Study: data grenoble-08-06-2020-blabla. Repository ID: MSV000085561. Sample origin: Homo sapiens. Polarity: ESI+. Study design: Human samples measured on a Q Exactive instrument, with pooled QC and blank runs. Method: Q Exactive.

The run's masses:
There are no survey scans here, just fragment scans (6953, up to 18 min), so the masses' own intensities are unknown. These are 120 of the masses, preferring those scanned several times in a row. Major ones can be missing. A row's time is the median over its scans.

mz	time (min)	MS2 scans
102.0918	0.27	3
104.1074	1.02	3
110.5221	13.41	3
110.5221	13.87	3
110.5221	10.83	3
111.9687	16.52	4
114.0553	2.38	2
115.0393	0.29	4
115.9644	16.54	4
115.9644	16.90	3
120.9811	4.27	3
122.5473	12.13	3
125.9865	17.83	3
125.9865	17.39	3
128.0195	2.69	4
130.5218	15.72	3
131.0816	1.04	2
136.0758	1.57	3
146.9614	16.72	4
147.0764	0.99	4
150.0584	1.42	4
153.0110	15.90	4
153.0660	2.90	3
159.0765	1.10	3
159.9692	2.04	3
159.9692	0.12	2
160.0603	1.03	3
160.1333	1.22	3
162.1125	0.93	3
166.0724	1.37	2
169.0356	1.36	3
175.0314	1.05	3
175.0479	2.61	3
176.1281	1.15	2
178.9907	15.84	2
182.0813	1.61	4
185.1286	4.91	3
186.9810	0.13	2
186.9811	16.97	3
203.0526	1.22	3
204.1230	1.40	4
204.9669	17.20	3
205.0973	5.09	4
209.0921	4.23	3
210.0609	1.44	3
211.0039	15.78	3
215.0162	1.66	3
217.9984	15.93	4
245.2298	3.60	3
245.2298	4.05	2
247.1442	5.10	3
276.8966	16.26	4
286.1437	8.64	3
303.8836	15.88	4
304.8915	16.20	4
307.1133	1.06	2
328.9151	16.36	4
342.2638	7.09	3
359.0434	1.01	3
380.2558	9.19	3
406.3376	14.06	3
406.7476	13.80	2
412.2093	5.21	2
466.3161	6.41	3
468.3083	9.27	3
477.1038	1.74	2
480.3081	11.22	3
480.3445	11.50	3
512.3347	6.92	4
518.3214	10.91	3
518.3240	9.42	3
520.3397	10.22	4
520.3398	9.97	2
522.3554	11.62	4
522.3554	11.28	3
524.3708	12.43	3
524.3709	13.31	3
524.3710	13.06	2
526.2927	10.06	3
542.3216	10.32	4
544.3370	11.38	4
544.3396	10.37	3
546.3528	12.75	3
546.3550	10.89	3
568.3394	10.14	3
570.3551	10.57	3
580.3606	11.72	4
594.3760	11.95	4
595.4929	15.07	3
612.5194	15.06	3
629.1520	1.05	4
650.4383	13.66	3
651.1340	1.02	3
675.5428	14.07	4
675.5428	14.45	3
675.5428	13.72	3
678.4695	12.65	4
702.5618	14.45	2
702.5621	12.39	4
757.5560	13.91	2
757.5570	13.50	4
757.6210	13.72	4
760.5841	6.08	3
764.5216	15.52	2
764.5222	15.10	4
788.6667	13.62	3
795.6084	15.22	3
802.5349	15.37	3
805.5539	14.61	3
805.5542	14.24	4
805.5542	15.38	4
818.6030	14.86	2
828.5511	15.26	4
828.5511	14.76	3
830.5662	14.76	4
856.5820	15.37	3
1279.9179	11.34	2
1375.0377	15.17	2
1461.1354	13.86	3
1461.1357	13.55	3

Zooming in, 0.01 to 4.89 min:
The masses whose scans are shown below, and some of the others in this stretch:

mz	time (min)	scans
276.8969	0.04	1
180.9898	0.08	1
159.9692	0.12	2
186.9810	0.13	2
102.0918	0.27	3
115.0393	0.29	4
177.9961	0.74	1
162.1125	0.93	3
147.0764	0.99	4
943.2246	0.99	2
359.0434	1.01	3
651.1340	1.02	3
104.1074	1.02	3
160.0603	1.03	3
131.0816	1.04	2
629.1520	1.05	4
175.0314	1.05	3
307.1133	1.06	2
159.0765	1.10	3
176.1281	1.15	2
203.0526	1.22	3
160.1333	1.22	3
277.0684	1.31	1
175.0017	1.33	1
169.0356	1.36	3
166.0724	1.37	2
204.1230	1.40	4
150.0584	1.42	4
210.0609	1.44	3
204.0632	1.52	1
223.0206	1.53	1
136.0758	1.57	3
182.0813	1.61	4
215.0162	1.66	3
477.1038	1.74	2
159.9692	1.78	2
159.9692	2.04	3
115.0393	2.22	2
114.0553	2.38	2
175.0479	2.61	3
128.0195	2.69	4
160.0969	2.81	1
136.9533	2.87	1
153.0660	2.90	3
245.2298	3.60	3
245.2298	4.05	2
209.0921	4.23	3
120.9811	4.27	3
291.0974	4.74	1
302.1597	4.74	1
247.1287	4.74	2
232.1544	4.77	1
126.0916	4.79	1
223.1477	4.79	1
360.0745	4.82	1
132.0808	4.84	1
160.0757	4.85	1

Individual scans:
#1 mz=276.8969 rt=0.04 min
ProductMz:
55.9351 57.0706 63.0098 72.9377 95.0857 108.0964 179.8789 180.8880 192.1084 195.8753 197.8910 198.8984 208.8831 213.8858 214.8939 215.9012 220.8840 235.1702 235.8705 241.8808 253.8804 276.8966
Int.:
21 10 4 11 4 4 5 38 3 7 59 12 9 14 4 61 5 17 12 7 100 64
Reads as inorganic or metal-containing ion. Estimated probability 0.80.

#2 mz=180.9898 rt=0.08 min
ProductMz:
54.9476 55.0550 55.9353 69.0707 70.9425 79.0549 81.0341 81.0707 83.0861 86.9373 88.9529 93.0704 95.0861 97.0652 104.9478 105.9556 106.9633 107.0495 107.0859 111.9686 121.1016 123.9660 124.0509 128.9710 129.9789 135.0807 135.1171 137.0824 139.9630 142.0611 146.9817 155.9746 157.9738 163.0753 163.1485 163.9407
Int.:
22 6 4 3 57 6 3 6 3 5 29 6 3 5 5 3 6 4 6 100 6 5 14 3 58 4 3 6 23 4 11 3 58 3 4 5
Reads as inorganic or metal-containing ion. Estimated probability 0.80.

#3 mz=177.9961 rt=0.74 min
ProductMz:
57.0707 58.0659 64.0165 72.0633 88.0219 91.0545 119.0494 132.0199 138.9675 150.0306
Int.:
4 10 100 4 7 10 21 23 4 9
No confident formula. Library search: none.

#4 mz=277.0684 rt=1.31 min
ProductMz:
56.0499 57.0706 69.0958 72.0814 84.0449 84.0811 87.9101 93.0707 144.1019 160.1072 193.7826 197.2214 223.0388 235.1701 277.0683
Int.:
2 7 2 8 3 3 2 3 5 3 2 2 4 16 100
Low-mass fragments fit 144.1019 C7H14NO2+, 93.0707 C7H9+, 84.0811 C5H10N+, 84.0449 C4H6NO+, 72.0814 C4H10N+, 57.0706 C4H9+, 56.0499 C3H6N+. No confident formula. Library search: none.

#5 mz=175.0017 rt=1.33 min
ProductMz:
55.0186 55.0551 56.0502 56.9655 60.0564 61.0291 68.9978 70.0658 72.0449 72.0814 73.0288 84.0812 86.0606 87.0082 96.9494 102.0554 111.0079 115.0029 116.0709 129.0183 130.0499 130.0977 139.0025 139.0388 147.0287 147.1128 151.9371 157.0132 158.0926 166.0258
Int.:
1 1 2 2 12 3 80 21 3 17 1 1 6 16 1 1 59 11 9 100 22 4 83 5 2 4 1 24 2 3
Low-mass fragments fit 111.0079 C5H3O3+, 87.0082 C3H3O3+. No confident formula. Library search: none.

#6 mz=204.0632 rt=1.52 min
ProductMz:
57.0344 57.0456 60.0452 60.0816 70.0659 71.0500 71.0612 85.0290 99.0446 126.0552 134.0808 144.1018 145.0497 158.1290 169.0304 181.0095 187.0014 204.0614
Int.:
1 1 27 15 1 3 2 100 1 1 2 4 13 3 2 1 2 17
Likely Tyrosine, NC(Cc1ccc(O)cc1)C(=O)O (C9H11NO3, [M+Na]+). Estimated probability 0.86. Class: Carboxylic acids and derivatives. This ion alone may not settle the call.
Assigned peaks:
- 204.0614 precursor
- 145.0497 C7H8NNaO+•
- 85.0290 C4H5O2+
- 60.0452 C2H6NO+

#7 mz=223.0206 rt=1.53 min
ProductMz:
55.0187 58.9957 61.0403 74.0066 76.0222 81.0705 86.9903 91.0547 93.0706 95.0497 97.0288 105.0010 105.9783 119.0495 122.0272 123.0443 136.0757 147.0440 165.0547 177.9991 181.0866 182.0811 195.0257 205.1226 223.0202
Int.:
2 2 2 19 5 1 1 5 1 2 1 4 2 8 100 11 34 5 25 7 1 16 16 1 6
Ion formula C6H11N2O3S2+; adduct and structure open. Estimated probability 0.94. Class: Carboxylic acids and derivatives.
Assigned peaks:
- 223.0202 precursor
- 195.0257 C5H11N2O2S2+ (loss of CO)
- 177.9991 C5H8NO2S2+ (loss of CH3NO)
- 122.0272 C3H8NO2S+
- 105.0010 C3H5O2S+
- 76.0222 C2H6NS+
- 74.0066 C2H4NS+

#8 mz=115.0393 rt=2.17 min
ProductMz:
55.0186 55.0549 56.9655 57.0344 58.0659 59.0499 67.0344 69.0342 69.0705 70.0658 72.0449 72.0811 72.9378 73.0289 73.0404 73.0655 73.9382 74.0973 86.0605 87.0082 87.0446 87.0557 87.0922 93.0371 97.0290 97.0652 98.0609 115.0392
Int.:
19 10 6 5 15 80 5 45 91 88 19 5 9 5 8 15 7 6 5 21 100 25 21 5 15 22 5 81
Neutral losses: CO to 87.0446, C2H4 to 87.0082, CH2O2 to 69.0342, C2H4O2 to 55.0186. Low-mass fragments fit 97.0290 C5H5O2+, 87.0446 C4H7O2+, 87.0082 C3H3O3+, 73.0404 C2H5N2O+, 73.0289 C3H5O2+, 69.0342 C4H5O+, 55.0549 C4H7+, 55.0186 C3H3O+. No confident formula. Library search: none.

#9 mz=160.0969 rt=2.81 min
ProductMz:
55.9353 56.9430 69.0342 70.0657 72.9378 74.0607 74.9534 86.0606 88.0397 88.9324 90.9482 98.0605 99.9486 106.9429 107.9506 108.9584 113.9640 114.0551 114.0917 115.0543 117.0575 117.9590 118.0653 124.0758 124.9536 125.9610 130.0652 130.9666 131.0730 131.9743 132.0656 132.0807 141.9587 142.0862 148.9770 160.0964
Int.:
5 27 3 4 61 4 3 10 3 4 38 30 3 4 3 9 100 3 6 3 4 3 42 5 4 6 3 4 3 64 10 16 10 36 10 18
Ion formula probably C7H14NO3+. Much of the strong signal is not assigned to this ion.

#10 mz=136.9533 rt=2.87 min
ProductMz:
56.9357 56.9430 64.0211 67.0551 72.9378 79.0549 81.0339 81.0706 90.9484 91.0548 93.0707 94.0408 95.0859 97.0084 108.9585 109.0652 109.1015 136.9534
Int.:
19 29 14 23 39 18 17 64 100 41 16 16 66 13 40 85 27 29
Probably not a sample metabolite as such: iron adduct ion, FeCH5O4+. Estimated probability 0.97.

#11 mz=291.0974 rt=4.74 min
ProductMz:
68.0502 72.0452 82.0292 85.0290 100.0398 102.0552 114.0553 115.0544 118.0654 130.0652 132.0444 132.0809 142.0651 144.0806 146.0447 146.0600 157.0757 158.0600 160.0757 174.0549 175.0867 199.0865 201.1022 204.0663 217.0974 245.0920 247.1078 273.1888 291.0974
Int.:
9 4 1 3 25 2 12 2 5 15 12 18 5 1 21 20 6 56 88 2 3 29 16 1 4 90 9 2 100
Likely formula C14H14N2O5 ([M+H]+, ion C14H15N2O5+). Estimated probability 0.91. Class: Carboxylic acids and derivatives.
Assigned peaks:
- 291.0974 precursor
- 247.1078 C13H15N2O3+ (loss of CO2)
- 245.0920 C13H13N2O3+ (loss of CH2O2)
- 201.1022 C12H13N2O+ (loss of C2H2O4)
- 199.0865 C12H11N2O+ (loss of C2H4O4)
- 160.0757 C10H10NO+
- 158.0600 C10H8NO+
- 157.0757 C10H9N2+
- 146.0600 C9H8NO+
- 146.0447 C5H8NO4+
- 142.0651 C10H8N+
- 132.0809 C9H10N+
- 132.0444 C8H6NO+
- 130.0652 C9H8N+
- 118.0654 C8H8N+
- 114.0553 C5H8NO2+
- 100.0398 C4H6NO2+
- 72.0452 C3H6NO+
- 68.0502 C4H6N+

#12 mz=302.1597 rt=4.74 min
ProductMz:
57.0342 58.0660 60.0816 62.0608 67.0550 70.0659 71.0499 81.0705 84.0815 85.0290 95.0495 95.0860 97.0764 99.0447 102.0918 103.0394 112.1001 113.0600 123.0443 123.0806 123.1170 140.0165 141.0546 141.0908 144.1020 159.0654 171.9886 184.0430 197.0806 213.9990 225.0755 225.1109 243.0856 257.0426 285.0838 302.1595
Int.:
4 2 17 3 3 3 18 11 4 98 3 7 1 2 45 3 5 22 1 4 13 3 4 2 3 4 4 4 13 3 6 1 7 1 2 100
Fragments are those of a acylcarnitine. Mass fits CAR 7:2;O2, C14H23NO6, as [M+H]+.
Assigned peaks:
- 302.1595 precursor
- 197.0806 C10H13O4+
- 141.0546 C7H9O3+
- 123.1170 C9H15+
- 113.0600 C6H9O2+
- 102.0918 C5H12NO+
- 95.0860 C7H11+
- 85.0290 C4H5O2+
- 81.0705 C6H9+
- 71.0499 C4H7O+
- 60.0816 C3H10N+

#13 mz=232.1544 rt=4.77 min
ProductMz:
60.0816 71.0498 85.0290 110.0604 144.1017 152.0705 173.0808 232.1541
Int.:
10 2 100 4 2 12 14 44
[M]+ of CAR 4:0, C11H22NO4; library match, given at the level the spectrum supports.
Assigned peaks:
- 232.1541 precursor
- 173.0808 C8H13O4+ (loss of C3H9N)
- 144.1017 C7H14NO2+ (loss of C4H8O2)
- 85.0290 C4H5O2+
- 71.0498 C4H7O+
- 60.0816 C3H10N+

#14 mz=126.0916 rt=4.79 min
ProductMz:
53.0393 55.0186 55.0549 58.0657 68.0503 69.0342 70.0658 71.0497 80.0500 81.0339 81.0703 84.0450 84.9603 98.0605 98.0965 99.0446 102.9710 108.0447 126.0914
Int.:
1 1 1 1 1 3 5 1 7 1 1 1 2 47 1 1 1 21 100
Ion formula C7H12NO+; adduct and structure open. Possibly formed in the source. Estimated probability 0.99.
Assigned peaks:
- 126.0914 precursor
- 98.0605 C5H8NO+ (loss of C2H4)
- 80.0500 C5H6N+ (loss of C2H6O)
- 70.0658 C4H8N+ (loss of C3H4O)
- 69.0342 C4H5O+ (loss of C3H7N)

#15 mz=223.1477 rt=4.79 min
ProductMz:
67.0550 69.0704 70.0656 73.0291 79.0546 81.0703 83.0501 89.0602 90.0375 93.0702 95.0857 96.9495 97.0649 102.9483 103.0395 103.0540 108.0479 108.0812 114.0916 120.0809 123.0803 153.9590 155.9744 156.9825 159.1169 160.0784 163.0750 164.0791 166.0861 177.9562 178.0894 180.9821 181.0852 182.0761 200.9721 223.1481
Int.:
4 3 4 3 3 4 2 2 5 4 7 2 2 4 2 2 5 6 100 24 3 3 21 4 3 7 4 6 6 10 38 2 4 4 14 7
Neutral losses: C2H7N to 178.0894. Low-mass fragments fit 95.0857 C7H11+. No confident formula. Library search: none.

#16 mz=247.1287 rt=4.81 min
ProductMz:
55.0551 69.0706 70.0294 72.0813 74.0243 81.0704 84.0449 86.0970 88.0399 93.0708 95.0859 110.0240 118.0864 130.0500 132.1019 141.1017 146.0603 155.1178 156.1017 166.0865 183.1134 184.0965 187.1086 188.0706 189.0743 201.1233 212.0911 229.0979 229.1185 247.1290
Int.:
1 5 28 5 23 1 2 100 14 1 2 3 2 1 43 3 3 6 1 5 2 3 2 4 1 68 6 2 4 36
Likely formula C10H18N2O5 ([M+H]+, ion C10H19N2O5+). Estimated probability 0.98.
Assigned peaks:
- 247.1290 precursor
- 229.1185 C10H17N2O4+ (loss of H2O)
- 201.1233 C9H17N2O3+ (loss of CH2O2)
- 166.0865 C9H12NO2+
- 155.1178 C8H15N2O+ (loss of C2H4O4)
- 132.1019 C6H14NO2+
- 88.0399 C3H6NO2+
- 86.0970 C5H12N+
- 74.0243 C2H4NO2+
- 72.0813 C4H10N+
- 70.0294 C3H4NO+
- 69.0706 C5H9+
Ranked candidates for C10H18N2O5 [M+H]+:
- beta-Aspartylleucine, CC(C)CC(NC(=O)CC(N)C(=O)O)C(=O)O, p=43%
- Asp-Ile, CCC(C)C(NC(=O)C(N)CC(=O)O)C(=O)O, p=3%
- something else, p=54%

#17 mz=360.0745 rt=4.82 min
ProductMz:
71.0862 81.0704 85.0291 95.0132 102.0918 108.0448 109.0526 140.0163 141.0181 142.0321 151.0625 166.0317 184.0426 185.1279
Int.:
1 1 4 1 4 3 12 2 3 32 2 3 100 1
Likely formula C14H17NO8S ([M+H]+, ion C14H18NO8S+). Estimated probability 0.96. Class: Organooxygen compounds.
Assigned peaks:
- 184.0426 C8H10NO2S+
- 142.0321 C6H8NOS+
- 109.0526 C6H7NO+•

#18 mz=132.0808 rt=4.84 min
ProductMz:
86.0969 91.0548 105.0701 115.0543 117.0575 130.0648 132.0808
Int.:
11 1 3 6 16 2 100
Ion formula C9H10N+; adduct and structure open. Estimated probability 1.00. Class: Indoles and derivatives.
Assigned peaks:
- 132.0808 precursor
- 117.0575 C8H7N+•
- 115.0543 C9H7+ (loss of NH3)
- 105.0701 C8H9+ (loss of HCN)
- 91.0548 C7H7+ (loss of C2H3N)

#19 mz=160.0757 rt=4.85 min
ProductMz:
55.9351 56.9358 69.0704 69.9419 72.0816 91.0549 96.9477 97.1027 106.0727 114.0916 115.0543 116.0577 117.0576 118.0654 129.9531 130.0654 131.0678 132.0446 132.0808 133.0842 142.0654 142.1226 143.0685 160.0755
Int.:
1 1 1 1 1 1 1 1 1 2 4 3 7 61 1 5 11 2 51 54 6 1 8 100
Likely formula C10H9NO ([M+H]+, ion C10H10NO+). Estimated probability 0.95. Class: Indoles and derivatives.
Assigned peaks:
- 160.0755 precursor
- 142.0654 C10H8N+ (loss of H2O)
- 132.0808 C9H10N+ (loss of CO)
- 130.0654 C9H8N+ (loss of CH2O)
- 118.0654 C8H8N+ (loss of C2H2O)
- 117.0576 C8H7N+•
- 115.0543 C9H7+ (loss of CH3NO)
Ranked candidates for C10H9NO [M+H]+:
- Indole-3-acetaldehyde, O=CCc1c[nH]c2ccccc12, p=29%
- something else, p=71%

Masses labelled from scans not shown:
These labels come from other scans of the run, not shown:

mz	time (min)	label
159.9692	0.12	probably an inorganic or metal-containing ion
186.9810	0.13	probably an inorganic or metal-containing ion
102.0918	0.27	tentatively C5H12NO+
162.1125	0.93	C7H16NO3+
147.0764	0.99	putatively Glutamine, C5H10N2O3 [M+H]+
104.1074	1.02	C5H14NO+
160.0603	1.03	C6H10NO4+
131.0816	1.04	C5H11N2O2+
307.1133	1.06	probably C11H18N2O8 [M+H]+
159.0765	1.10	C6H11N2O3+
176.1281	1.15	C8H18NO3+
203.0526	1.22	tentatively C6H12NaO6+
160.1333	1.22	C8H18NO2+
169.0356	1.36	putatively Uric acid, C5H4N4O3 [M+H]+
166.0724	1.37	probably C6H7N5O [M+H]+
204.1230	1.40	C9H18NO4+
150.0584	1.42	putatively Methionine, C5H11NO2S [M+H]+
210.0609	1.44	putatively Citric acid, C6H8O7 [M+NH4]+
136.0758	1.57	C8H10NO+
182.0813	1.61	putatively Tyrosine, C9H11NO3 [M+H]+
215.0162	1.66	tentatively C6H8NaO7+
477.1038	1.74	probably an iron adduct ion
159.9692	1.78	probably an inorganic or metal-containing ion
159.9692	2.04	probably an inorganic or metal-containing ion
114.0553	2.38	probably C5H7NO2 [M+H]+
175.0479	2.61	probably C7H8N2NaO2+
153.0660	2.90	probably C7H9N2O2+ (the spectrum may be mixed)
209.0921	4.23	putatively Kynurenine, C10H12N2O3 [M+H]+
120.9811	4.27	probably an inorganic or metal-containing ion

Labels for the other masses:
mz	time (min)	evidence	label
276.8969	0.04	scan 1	probably an inorganic or metal-containing ion
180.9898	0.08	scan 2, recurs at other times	probably an inorganic or metal-containing ion (perhaps background, or a peak's tail)
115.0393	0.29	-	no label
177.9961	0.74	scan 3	no label
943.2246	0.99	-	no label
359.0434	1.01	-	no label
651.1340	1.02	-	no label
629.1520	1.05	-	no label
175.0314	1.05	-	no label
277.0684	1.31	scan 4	no label
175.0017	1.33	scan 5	no label
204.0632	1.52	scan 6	likely Tyrosine, C9H11NO3 [M+Na]+
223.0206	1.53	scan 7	C6H11N2O3S2+
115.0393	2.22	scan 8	no label
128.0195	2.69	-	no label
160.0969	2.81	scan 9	tentatively C7H14NO3+ (the spectrum may be mixed)
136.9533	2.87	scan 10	probably an iron adduct ion
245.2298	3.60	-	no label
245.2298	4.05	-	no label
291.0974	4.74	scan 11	probably C14H14N2O5 [M+H]+
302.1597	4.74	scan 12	CAR 7:2;O2, C14H23NO6 [M+H]+
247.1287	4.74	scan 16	probably C10H18N2O5 [M+H]+
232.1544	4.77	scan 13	putatively CAR 4:0, C11H22NO4 [M]+
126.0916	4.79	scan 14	C7H12NO+
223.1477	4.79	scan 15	no label
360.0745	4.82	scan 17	probably C14H17NO8S [M+H]+
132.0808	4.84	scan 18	C9H10N+
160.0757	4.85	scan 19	probably C10H9NO [M+H]+